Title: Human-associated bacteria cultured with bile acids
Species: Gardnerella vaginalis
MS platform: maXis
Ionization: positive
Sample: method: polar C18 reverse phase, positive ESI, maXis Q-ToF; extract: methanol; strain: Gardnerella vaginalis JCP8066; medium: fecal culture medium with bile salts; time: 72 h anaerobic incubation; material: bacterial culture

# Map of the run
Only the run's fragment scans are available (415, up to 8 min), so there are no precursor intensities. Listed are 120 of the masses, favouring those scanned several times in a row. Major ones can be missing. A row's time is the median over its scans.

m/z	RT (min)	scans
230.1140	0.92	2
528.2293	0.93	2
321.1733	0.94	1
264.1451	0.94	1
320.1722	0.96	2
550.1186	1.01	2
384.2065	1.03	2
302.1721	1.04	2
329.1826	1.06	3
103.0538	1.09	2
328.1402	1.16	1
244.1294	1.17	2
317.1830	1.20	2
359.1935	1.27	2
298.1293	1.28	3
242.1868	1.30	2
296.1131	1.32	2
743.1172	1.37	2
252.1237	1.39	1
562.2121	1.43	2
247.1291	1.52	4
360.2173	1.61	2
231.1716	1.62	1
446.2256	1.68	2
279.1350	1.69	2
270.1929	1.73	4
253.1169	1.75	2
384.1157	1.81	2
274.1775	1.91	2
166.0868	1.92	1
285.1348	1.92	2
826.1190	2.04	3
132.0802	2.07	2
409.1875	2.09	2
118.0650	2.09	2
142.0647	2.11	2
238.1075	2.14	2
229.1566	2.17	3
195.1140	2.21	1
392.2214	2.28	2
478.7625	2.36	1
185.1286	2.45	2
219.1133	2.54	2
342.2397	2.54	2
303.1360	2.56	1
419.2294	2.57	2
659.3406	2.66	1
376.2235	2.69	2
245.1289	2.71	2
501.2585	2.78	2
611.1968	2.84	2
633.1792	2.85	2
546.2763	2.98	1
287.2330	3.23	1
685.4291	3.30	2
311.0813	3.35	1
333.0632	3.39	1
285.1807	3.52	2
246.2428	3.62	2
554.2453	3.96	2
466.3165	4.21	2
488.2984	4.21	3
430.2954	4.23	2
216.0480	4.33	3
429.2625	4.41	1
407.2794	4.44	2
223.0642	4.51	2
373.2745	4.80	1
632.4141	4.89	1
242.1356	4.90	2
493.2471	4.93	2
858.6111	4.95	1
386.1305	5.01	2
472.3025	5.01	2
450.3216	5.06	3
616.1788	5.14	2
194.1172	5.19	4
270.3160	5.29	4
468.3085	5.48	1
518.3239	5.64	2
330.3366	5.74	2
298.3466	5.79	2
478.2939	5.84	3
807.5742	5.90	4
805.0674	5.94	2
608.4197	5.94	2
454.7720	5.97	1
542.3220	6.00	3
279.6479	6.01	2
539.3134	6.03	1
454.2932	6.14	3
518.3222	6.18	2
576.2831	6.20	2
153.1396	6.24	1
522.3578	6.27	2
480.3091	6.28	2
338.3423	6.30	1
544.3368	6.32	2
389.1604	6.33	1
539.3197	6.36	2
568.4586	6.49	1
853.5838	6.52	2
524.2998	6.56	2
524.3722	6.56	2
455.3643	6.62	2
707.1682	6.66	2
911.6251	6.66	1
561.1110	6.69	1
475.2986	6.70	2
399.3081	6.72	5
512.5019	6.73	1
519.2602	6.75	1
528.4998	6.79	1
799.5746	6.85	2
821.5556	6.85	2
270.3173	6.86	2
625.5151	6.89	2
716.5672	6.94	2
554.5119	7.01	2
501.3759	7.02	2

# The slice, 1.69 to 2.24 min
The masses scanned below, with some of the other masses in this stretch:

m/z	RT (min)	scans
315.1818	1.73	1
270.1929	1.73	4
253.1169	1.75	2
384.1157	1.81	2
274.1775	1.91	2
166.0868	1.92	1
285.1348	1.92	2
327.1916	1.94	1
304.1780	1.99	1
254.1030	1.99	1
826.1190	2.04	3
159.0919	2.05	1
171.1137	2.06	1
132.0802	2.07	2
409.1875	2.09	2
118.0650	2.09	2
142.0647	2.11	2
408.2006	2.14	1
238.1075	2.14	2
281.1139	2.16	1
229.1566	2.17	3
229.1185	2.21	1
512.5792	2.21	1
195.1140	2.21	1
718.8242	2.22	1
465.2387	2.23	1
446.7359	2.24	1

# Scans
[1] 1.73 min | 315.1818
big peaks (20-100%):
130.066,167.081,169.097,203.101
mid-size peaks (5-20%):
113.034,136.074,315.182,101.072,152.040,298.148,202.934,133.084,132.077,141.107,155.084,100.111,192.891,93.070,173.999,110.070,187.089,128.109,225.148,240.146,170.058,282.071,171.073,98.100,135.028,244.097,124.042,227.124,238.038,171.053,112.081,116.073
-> Likely formula C17H22N4O2 ([M+H]+, ion C17H23N4O2+). This scan alone may not settle the call.
Peak formulas, by exact mass:
- m/z 93.070 C7H9+
- m/z 100.111 C6H14N+
- m/z 110.070 C5H8N3+
- m/z 113.034 C4H5N2O2+
- m/z 130.066 C9H8N+
- m/z 132.077 C4H10N3O2+
- m/z 155.084 C12H11+
- m/z 167.081 C8H11N2O2+
- m/z 169.097 C8H13N2O2+
- m/z 170.058 C9H6N4+•
- m/z 225.148 C11H19N3O2+•
- m/z 315.182 C17H23N4O2+ precursor

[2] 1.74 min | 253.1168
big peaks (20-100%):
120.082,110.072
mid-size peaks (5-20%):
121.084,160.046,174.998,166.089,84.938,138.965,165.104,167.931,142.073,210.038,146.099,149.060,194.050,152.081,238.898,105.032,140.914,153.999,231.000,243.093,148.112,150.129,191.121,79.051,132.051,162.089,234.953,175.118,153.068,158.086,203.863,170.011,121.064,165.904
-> Composition C12H17N2O4+; not identified further. This scan alone may not settle the call.

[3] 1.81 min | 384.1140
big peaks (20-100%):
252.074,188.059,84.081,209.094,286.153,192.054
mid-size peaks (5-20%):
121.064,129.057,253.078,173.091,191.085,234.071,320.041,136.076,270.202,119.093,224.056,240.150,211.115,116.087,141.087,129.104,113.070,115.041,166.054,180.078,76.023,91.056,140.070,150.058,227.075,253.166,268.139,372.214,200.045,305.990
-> [M+H]+ of C14H17N5O8, probably S-N6-succinyladenosine, O=C(O)CC(Nc1ncnc2c1ncn2C1OC(CO)C(O)C1O)C(=O)O. This scan alone may not settle the call.
Ranked candidates for C14H17N5O8 [M+H]+:
- S-N6-succinyladenosine, O=C(O)CC(Nc1ncnc2c1ncn2C1OC(CO)C(O)C1O)C(=O)O, p=73%
- something else, p=27%
Peak formulas, by exact mass:
- m/z 84.081 C5H10N+
- m/z 115.041 C8H5N+•
- m/z 121.064 C8H9O+
- m/z 129.057 C9H7N+•
- m/z 136.076 C8H10NO+
- m/z 140.070 C7H10NO2+
- m/z 173.091 C7H13N2O3+
- m/z 192.054 C9H8N2O3+•
- m/z 200.045 C10H6N3O2+
- m/z 209.094 C13H11N3+•
- m/z 234.071 C7H12N3O6+
- m/z 252.074 C11H12N2O5+•
- m/z 268.139 C11H18N5O3+

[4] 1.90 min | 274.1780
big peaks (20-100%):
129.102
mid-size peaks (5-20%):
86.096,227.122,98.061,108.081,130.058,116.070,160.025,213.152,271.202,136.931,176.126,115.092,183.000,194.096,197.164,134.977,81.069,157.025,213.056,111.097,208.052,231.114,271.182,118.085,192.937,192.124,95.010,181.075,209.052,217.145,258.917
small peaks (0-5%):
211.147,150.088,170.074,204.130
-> Best ion formula, uncertain: C12H24N3O4+. This scan alone may not settle the call.
Ranked candidates for C12H23N3O4 [M+H]+:
- Gly-Val-Val, CC(C)C(NC(=O)C(NC(=O)CN)C(C)C)C(=O)O, p=13%
- something else, p=87%
Peak formulas, by exact mass:
- m/z 86.096 C5H12N+
- m/z 108.081 C7H10N+
- m/z 116.070 C5H10NO2+
- m/z 129.102 C6H13N2O+
- m/z 192.124 C8H18NO4+ loss of C4H6N2
- m/z 197.164 C11H21N2O+ loss of CH3NO3

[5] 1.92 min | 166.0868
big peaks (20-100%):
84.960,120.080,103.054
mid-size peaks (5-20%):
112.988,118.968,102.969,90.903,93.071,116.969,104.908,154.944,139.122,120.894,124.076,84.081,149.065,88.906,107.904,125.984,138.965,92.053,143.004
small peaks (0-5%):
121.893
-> Composition C9H12NO2+; not identified further. Much of the strong signal is not assigned to this ion.

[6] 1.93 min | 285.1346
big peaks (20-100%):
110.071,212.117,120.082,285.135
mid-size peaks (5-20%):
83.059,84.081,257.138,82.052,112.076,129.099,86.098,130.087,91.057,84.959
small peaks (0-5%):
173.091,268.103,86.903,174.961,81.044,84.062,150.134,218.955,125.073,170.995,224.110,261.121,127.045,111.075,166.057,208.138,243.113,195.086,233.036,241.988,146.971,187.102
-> [M+H]+ of C15H16N4O2; a weak lead is CYCLO(-HIS-PHE), O=C1NC(Cc2cnc[nH]2)C(=O)NC1Cc1ccccc1 or something close to it. Likely class: Carboxylic acids and derivatives.
Peak formulas, by exact mass:
- m/z 81.044 C4H5N2+
- m/z 83.059 C4H7N2+
- m/z 84.081 C5H10N+
- m/z 110.071 C5H8N3+
- m/z 212.117 C13H14N3+ loss of C2H3NO2
- m/z 257.138 C14H17N4O+ loss of CO
- m/z 285.135 C15H17N4O2+ precursor

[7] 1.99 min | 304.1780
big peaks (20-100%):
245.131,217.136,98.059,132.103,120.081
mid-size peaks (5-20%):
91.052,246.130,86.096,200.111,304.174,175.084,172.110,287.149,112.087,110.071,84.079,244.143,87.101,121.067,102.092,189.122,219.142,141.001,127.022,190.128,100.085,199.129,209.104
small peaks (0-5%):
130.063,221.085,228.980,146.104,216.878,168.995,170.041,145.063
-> Best ion formula, uncertain: C15H22N5O2+. This scan alone may not settle the call. Much of the strong signal is not assigned to this ion.

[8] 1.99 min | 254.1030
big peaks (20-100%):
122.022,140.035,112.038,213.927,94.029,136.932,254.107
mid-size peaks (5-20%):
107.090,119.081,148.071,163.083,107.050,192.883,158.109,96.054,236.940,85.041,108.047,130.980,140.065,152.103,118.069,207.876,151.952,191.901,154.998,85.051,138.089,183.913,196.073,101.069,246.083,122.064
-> Best ion formula, uncertain: C12H16NO5+. This scan alone may not settle the call.

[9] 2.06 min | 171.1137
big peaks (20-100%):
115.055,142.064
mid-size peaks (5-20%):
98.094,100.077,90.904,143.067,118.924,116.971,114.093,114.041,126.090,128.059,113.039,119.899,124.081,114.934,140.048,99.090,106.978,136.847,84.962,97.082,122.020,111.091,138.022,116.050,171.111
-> Composition C8H15N2O2+; not identified further. This scan alone may not settle the call. Much of the strong signal is not assigned to this ion.

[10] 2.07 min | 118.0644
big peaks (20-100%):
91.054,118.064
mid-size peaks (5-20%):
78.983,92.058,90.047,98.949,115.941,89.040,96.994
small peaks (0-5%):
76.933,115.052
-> Composition C8H8N+; not identified further. This scan alone may not settle the call.
Peak formulas, by exact mass:
- m/z 91.054 C7H7+ loss of HCN
- m/z 118.064 C8H8N+ precursor

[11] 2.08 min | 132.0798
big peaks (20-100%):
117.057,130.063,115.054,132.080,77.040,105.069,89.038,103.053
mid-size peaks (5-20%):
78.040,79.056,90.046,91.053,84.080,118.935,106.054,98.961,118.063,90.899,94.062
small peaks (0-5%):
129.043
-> Mass differences fit NH3 to 115.054, HCN to 105.069. Low-mass fragments fit 115.054 C9H7+, 105.069 C8H9+, 89.038 C7H5+.

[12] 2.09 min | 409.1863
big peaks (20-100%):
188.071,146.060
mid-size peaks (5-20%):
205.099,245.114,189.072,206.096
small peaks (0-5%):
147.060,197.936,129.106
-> Likely formula C22H24N4O4 ([M+H]+, ion C22H25N4O4+).
Peak formulas, by exact mass:
- m/z 146.060 C9H8NO+
- m/z 188.071 C11H10NO2+
- m/z 206.096 C15H12N+

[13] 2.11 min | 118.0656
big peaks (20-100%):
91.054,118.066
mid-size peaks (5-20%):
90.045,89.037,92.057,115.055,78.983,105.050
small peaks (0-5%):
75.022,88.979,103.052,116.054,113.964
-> Composition C8H8N+; not identified further. This scan alone may not settle the call.
Peak formulas, by exact mass:
- m/z 89.037 C7H5+ loss of CH3N
- m/z 91.054 C7H7+ loss of HCN
- m/z 118.066 C8H8N+ precursor

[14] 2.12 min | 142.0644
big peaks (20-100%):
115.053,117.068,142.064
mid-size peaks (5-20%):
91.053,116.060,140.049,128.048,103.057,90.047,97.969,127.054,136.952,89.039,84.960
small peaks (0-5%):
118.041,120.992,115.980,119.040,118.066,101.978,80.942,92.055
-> Composition C10H8N+; not identified further. This scan alone may not settle the call.

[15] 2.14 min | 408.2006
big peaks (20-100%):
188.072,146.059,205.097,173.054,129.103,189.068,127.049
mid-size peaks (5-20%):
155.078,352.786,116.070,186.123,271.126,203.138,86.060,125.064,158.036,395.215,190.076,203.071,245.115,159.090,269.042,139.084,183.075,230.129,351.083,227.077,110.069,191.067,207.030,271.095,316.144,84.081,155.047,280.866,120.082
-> Low-mass fragments fit 116.070 C5H10NO2+, 86.060 C4H8NO+, 84.081 C5H10N+.

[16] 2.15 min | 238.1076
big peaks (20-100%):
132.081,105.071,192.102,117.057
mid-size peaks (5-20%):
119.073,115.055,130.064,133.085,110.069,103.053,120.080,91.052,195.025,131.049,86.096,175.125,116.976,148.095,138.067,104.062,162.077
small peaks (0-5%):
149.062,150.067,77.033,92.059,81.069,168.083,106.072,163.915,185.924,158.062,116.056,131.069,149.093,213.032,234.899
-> [M+H]+ of C12H15NO4; a weak lead is 2-[(2-methoxyacetyl)amino]-3-phenylpropanoic acid, COCC(=O)NC(Cc1ccccc1)C(=O)O or something close to it. Likely class: Carboxylic acids and derivatives.
Ranked candidates for C12H15NO4 [M+H]+:
- 2-[(2-methoxyacetyl)amino]-3-phenylpropanoic acid, COCC(=O)NC(Cc1ccccc1)C(=O)O, p=33%
- N-lactoyl-phenylalanine, CC(O)C(=O)NC(Cc1ccccc1)C(=O)O, p=5%
- something else, p=62%
Peak formulas, by exact mass:
- m/z 81.069 C6H9+
- m/z 86.096 C5H12N+
- m/z 115.055 C9H7+
- m/z 117.057 C8H7N+•
- m/z 119.073 C8H9N+•
- m/z 120.080 C8H10N+
- m/z 130.064 C9H8N+
- m/z 131.049 C9H7O+
- m/z 132.081 C9H10N+
- m/z 192.102 C11H14NO2+ loss of CH2O2

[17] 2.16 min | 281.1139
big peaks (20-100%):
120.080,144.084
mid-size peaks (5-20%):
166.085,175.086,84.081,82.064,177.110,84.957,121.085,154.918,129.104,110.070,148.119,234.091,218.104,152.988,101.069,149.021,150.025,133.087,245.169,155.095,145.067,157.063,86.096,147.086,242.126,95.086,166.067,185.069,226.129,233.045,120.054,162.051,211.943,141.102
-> [M+H]+ of C13H16N2O5; a weak lead is Asp-Phe, NC(CC(=O)O)C(=O)NC(Cc1ccccc1)C(=O)O or something close to it. Likely class: Carboxylic acids and derivatives.
Peak formulas, by exact mass:
- m/z 84.081 C5H10N+
- m/z 86.096 C5H12N+
- m/z 95.086 C7H11+
- m/z 120.080 C8H10N+
- m/z 133.087 C6H13O3+
- m/z 141.102 C7H13N2O+
- m/z 166.085 C9H12NO2+
- m/z 175.086 C10H11N2O+

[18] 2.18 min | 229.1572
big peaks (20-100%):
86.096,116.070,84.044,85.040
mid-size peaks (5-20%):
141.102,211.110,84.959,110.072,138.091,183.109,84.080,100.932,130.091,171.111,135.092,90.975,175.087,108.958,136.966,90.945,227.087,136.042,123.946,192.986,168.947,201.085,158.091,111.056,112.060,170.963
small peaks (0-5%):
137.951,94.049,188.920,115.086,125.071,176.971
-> Unassigned.

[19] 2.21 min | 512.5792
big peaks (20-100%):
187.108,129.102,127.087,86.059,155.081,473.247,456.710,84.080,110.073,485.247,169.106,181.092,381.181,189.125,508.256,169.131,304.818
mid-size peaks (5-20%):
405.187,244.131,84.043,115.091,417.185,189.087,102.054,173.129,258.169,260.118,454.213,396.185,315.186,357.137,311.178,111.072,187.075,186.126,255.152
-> Low-mass fragments fit 127.087 C6H11N2O+, 102.054 C4H8NO2+, 84.080 C5H10N+. Possible markers: 84.080 (lysine or pipecolate immonium).

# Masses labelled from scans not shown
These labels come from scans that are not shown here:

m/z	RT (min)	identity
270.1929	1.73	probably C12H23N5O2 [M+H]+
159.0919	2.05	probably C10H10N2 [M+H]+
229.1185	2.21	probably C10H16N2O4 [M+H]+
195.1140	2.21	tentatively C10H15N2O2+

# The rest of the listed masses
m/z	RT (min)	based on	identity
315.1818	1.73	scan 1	probably C17H22N4O2 [M+H]+
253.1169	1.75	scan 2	probably C12H17N2O4+
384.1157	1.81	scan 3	likely S-N6-succinyladenosine, C14H17N5O8 [M+H]+
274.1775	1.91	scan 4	tentatively C12H24N3O4+
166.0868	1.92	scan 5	probably C9H12NO2+ (the spectrum may be mixed)
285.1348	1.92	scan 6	tentatively CYCLO(-HIS-PHE) or an isomer, C15H16N4O2 [M+H]+
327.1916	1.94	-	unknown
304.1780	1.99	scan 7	tentatively C15H22N5O2+ (the spectrum may be mixed)
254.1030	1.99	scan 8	tentatively C12H16NO5+
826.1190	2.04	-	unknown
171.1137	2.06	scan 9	probably C8H15N2O2+ (the spectrum may be mixed)
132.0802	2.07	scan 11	unknown
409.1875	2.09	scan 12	probably C22H24N4O4 [M+H]+
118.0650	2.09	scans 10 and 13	probably C8H8N+
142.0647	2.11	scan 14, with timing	probably [M+H-NH3]+ of the molecule that gives 159.0919 (C10H10N2)
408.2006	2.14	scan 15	unknown
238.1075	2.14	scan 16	tentatively 2-[(2-methoxyacetyl)amino]-3-phenylpropanoic acid or an isomer, C12H15NO4 [M+H]+
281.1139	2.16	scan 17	tentatively Asp-Phe or an isomer, C13H16N2O5 [M+H]+
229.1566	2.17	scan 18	unknown
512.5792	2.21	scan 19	unknown
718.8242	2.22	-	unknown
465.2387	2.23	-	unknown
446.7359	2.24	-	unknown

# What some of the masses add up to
- At 2.05 min, 2 masses probably come from one molecule, C10H10N2: 159.0919 [M+H]+ and 142.0647 [M+H-NH3]+.